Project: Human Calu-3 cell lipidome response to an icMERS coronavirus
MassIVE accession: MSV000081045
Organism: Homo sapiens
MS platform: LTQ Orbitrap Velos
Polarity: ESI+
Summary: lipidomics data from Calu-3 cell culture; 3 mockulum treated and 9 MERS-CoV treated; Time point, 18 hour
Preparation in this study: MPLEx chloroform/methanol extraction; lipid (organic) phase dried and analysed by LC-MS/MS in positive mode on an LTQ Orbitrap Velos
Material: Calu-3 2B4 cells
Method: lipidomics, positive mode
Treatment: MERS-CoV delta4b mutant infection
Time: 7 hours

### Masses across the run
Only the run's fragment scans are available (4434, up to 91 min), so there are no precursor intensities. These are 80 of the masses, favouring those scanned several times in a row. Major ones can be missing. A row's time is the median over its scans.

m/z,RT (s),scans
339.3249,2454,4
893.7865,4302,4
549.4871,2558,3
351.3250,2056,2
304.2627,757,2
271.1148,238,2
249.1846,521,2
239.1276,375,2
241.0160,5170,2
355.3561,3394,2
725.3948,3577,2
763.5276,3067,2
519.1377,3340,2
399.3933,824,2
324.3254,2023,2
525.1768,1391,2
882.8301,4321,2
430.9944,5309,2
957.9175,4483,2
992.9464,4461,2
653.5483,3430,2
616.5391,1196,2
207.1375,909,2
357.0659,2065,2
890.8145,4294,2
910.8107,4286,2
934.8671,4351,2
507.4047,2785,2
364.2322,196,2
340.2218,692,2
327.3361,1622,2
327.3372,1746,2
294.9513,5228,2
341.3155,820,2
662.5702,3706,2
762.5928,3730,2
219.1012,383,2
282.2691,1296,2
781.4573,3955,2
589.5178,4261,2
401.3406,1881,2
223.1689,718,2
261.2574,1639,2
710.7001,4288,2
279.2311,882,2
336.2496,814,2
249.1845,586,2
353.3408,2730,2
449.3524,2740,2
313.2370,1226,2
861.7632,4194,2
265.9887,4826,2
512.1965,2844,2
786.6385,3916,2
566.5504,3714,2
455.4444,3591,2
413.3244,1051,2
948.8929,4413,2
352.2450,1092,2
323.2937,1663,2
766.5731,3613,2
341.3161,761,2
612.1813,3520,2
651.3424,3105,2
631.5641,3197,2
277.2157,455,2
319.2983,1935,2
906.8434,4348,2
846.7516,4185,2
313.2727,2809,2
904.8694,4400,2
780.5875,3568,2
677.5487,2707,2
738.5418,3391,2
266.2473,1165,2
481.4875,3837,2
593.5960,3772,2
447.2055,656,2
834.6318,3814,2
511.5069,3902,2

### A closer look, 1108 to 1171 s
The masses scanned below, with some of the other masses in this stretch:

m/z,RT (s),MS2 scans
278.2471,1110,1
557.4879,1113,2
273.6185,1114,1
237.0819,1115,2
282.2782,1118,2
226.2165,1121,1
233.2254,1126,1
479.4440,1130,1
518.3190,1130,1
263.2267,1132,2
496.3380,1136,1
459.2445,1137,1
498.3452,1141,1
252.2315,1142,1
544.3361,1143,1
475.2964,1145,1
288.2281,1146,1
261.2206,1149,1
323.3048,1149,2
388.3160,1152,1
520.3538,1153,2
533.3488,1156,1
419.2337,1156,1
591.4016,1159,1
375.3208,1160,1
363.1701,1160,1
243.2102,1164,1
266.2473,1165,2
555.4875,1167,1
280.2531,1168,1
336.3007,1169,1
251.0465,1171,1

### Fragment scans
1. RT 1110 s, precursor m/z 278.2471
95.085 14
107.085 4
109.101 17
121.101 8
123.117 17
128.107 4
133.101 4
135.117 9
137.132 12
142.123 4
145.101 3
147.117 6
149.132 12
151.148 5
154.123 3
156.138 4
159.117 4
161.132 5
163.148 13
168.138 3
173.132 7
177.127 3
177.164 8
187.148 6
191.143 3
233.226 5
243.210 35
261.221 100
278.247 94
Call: The ion is C18H32NO+.
Peaks:
m/z 95.085 C7H11+
m/z 107.085 C8H11+
m/z 109.101 C8H13+
m/z 121.101 C9H13+
m/z 123.117 C9H15+
m/z 135.117 C10H15+
m/z 137.132 C10H17+
m/z 147.117 C11H15+
m/z 149.132 C11H17+
m/z 151.148 C11H19+
m/z 161.132 C12H17+
m/z 163.148 C12H19+
m/z 177.164 C13H21+
m/z 233.226 C17H29+ loss of CH3NO
m/z 243.210 C18H27+ loss of H2O + NH3
m/z 261.221 C18H29O+ loss of NH3
m/z 278.247 C18H32NO+ (precursor)

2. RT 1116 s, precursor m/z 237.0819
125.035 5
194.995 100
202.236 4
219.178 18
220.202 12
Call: Reads as inorganic or metal-containing ion. This scan alone may not settle the call.

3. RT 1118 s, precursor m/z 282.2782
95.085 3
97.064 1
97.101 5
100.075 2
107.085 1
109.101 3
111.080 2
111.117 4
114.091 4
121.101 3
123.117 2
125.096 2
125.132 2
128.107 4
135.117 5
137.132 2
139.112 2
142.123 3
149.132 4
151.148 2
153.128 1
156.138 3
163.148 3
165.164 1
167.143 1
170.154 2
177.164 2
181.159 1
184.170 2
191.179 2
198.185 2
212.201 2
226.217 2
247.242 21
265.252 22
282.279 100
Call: Tentatively the lipid FA 18:1 amide (C18H35NO, [M+H]+).
Peaks:
m/z 95.085 C7H11+
m/z 97.064 C6H9O+
m/z 97.101 C7H13+
m/z 100.075 C5H10NO+
m/z 107.085 C8H11+
m/z 109.101 C8H13+
m/z 111.080 C7H11O+
m/z 111.117 C8H15+
m/z 114.091 C6H12NO+
m/z 121.101 C9H13+
m/z 123.117 C9H15+
m/z 125.096 C8H13O+
m/z 125.132 C9H17+
m/z 128.107 C7H14NO+
m/z 135.117 C10H15+
m/z 137.132 C10H17+
m/z 139.112 C9H15O+
m/z 142.123 C8H16NO+
m/z 149.132 C11H17+
m/z 151.148 C11H19+
m/z 153.128 C10H17O+
m/z 156.138 C9H18NO+
m/z 165.164 C12H21+
m/z 167.143 C11H19O+
m/z 170.154 C10H20NO+
m/z 181.159 C12H21O+
m/z 184.170 C11H22NO+ loss of C7H14
m/z 198.185 C12H24NO+ loss of C6H12
m/z 212.201 C13H26NO+ loss of C5H10
m/z 226.217 C14H28NO+ loss of C4H8
m/z 247.242 C18H31+ loss of H2O + NH3
m/z 265.252 C18H33O+ loss of NH3
m/z 282.279 C18H36NO+ (precursor)

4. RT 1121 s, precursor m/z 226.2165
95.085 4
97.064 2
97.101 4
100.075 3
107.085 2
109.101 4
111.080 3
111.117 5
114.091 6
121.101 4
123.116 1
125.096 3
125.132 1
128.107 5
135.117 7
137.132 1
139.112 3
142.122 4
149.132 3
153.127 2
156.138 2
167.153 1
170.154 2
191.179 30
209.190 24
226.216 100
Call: The ion is C14H28NO+. Class: Fatty Acyls.
Peaks:
m/z 95.085 C7H11+
m/z 97.064 C6H9O+
m/z 97.101 C7H13+
m/z 100.075 C5H10NO+
m/z 107.085 C8H11+
m/z 109.101 C8H13+
m/z 111.080 C7H11O+
m/z 111.117 C8H15+
m/z 114.091 C6H12NO+
m/z 121.101 C9H13+
m/z 123.116 C9H15+
m/z 125.096 C8H13O+
m/z 125.132 C9H17+
m/z 128.107 C7H14NO+ loss of C7H14
m/z 139.112 C9H15O+ loss of C5H13N
m/z 142.122 C8H16NO+ loss of C6H12
m/z 149.132 C11H17+
m/z 153.127 C10H17O+ loss of C4H11N
m/z 156.138 C9H18NO+ loss of C5H10
m/z 170.154 C10H20NO+ loss of C4H8
m/z 191.179 C14H23+ loss of H2O + NH3
m/z 209.190 C14H25O+ loss of NH3
m/z 226.216 C14H28NO+ (precursor)

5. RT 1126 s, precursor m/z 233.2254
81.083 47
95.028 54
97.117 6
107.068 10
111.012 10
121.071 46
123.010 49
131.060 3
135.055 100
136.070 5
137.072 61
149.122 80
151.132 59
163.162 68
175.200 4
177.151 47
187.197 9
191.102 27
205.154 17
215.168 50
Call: Best ion formula, uncertain: C17H29+. This scan alone may not settle the call. Much of the strong signal is not assigned to this ion.

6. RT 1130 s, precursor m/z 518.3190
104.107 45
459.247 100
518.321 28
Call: Probably LPC 16:0, C24H50NO7P, as [M+Na]+.
Peaks:
m/z 104.107 C5H14NO+
m/z 459.247 C21H41NaO7P+ loss of C3H9N
m/z 518.321 C24H50NNaO7P+ (precursor)

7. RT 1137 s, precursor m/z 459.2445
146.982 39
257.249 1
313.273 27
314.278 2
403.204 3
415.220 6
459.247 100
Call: Best ion formula, uncertain: C21H41NaO7P+. Class: Glycerophospholipids.
Peaks:
m/z 146.982 C2H5NaO4P+
m/z 313.273 C19H37O3+
m/z 415.220 C19H37NaO6P+ loss of C2H4O
m/z 459.247 C21H41NaO7P+ (precursor)
Possible structures for C21H41O7P [M+Na]+ (probability):
CCCCCCCCCCCCCCCC(=O)OCC(O)COP1(=O)OCCO1 (in silico) (12%)
other (88%)

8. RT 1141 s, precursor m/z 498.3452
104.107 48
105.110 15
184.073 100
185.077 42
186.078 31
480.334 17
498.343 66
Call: The ion is C24H51NO7P+. Class: Glycerophospholipids. The selected precursor is its M+2 isotope peak.

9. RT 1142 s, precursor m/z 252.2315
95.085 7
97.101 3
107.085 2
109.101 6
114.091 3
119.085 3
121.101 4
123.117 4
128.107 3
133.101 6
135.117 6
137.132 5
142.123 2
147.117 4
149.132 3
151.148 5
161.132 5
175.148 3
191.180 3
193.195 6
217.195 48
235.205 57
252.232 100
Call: The ion is C16H30NO+. Class: Fatty Acyls.
Peaks:
m/z 95.085 C7H11+
m/z 97.101 C7H13+
m/z 109.101 C8H13+
m/z 114.091 C6H12NO+
m/z 119.085 C9H11+
m/z 121.101 C9H13+
m/z 123.117 C9H15+
m/z 128.107 C7H14NO+
m/z 133.101 C10H13+
m/z 135.117 C10H15+
m/z 137.132 C10H17+
m/z 149.132 C11H17+
m/z 151.148 C11H19+
m/z 175.148 C13H19+
m/z 191.180 C14H23+ loss of C2H7NO
m/z 193.195 C14H25+ loss of C2H5NO
m/z 217.195 C16H25+ loss of H2O + NH3
m/z 235.205 C16H27O+ loss of NH3
m/z 252.232 C16H30NO+ (precursor)

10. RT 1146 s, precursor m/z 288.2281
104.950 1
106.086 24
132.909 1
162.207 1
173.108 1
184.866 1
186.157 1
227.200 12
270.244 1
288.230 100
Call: Best ion formula, uncertain: C17H31NNaO+. Another ion of the same compound would help confirm this.

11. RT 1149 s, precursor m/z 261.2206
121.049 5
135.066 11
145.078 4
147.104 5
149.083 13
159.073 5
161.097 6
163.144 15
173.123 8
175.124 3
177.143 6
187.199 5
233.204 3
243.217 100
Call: The ion is C18H29O+. This scan alone may not settle the call. Much of the strong signal is not assigned to this ion.

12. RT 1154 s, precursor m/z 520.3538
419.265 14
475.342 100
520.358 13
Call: Best ion formula, uncertain: C30H51NO4P+. This scan alone may not settle the call. Much of the strong signal is not assigned to this ion.

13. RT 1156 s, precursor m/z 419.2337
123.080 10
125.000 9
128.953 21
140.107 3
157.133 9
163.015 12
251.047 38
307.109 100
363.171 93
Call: Likely formula C24H35O4P ([M+H]+, ion C24H36O4P+). Class: Organic phosphoric acids and derivatives.
Peaks:
m/z 123.080 C8H11O+
m/z 125.000 C2H6O4P+
m/z 163.015 C5H8O4P+
m/z 251.047 C12H12O4P+
m/z 307.109 C16H20O4P+
m/z 363.171 C20H28O4P+ loss of C4H8
Possible structures for C24H35O4P [M+H]+ (probability):
CC(C)(C)c1ccc(OP(=O)(O)Oc2ccccc2C(C)(C)C)c(C(C)(C)C)c1 (8%)
CCCCOP(=O)(Oc1ccc(C(C)(C)C)cc1)Oc1ccc(C(C)(C)C)cc1 (in silico) (3%)
CC(C)(C)c1cc(C(C)(C)C)c(OP(=O)(O)Oc2ccccc2)c(C(C)(C)C)c1 (in silico) (3%)
other (86%)

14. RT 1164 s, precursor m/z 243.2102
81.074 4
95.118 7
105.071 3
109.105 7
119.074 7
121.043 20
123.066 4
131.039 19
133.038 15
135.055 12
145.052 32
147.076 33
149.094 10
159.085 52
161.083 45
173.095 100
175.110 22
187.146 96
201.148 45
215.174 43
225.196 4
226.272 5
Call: The ion is C18H27+. This scan alone may not settle the call. Much of the strong signal is not assigned to this ion.

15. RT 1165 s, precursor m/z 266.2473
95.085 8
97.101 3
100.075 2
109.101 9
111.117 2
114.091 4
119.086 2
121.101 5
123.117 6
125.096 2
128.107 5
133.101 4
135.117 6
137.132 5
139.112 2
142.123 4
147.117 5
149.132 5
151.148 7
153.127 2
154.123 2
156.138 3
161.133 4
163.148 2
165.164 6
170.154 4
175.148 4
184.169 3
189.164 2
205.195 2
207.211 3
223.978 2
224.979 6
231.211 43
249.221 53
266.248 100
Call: The ion is C17H32NO+.
Peaks:
m/z 95.085 C7H11+
m/z 97.101 C7H13+
m/z 100.075 C5H10NO+
m/z 109.101 C8H13+
m/z 111.117 C8H15+
m/z 114.091 C6H12NO+
m/z 121.101 C9H13+
m/z 123.117 C9H15+
m/z 128.107 C7H14NO+
m/z 133.101 C10H13+
m/z 135.117 C10H15+
m/z 137.132 C10H17+
m/z 139.112 C9H15O+
m/z 142.123 C8H16NO+
m/z 149.132 C11H17+
m/z 151.148 C11H19+
m/z 153.127 C10H17O+
m/z 156.138 C9H18NO+
m/z 165.164 C12H21+
m/z 170.154 C10H20NO+ loss of C7H12
m/z 184.169 C11H22NO+ loss of C6H10
m/z 207.211 C15H27+ loss of C2H5NO
m/z 231.211 C17H27+ loss of H2O + NH3
m/z 249.221 C17H29O+ loss of NH3
m/z 266.248 C17H32NO+ (precursor)

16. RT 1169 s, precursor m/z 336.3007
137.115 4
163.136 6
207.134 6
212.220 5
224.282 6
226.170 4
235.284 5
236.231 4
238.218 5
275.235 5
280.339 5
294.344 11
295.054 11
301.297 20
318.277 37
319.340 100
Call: Best ion formula, uncertain: C20H38N3O+. This scan alone may not settle the call. Much of the strong signal is not assigned to this ion.

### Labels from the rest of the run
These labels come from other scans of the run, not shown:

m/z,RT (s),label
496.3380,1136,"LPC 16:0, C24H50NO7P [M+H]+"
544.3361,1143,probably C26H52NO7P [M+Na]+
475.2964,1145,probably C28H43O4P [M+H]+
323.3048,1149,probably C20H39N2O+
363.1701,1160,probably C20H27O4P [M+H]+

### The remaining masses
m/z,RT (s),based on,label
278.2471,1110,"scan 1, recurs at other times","C18H32NO+ (perhaps background, or a peak's tail)"
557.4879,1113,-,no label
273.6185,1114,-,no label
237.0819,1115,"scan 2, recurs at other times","probably an inorganic or metal-containing ion (perhaps background, or a peak's tail)"
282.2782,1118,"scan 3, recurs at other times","tentatively FA 18:1 amide, C18H35NO [M+H]+, usually a lab contaminant (perhaps background, or a peak's tail)"
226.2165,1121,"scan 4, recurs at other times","C14H28NO+ (perhaps background, or a peak's tail)"
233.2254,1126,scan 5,tentatively C17H29+ (the spectrum may be mixed)
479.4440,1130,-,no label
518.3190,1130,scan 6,"likely LPC 16:0, C24H50NO7P [M+Na]+"
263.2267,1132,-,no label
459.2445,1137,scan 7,tentatively C21H41NaO7P+
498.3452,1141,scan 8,perhaps an isotope peak of C24H51NO7P+
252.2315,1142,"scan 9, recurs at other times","C16H30NO+ (perhaps background, or a peak's tail)"
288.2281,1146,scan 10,tentatively C17H31NNaO+
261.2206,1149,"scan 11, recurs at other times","probably C18H29O+ (the spectrum may be mixed) (perhaps background, or a peak's tail)"
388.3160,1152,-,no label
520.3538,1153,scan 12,tentatively C30H51NO4P+ (the spectrum may be mixed)
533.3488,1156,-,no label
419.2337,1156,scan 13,probably C24H35O4P [M+H]+
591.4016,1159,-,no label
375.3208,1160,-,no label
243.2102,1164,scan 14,probably C18H27+ (the spectrum may be mixed)
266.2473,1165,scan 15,C17H32NO+
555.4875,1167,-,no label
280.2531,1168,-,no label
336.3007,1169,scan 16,tentatively C20H38N3O+ (the spectrum may be mixed)
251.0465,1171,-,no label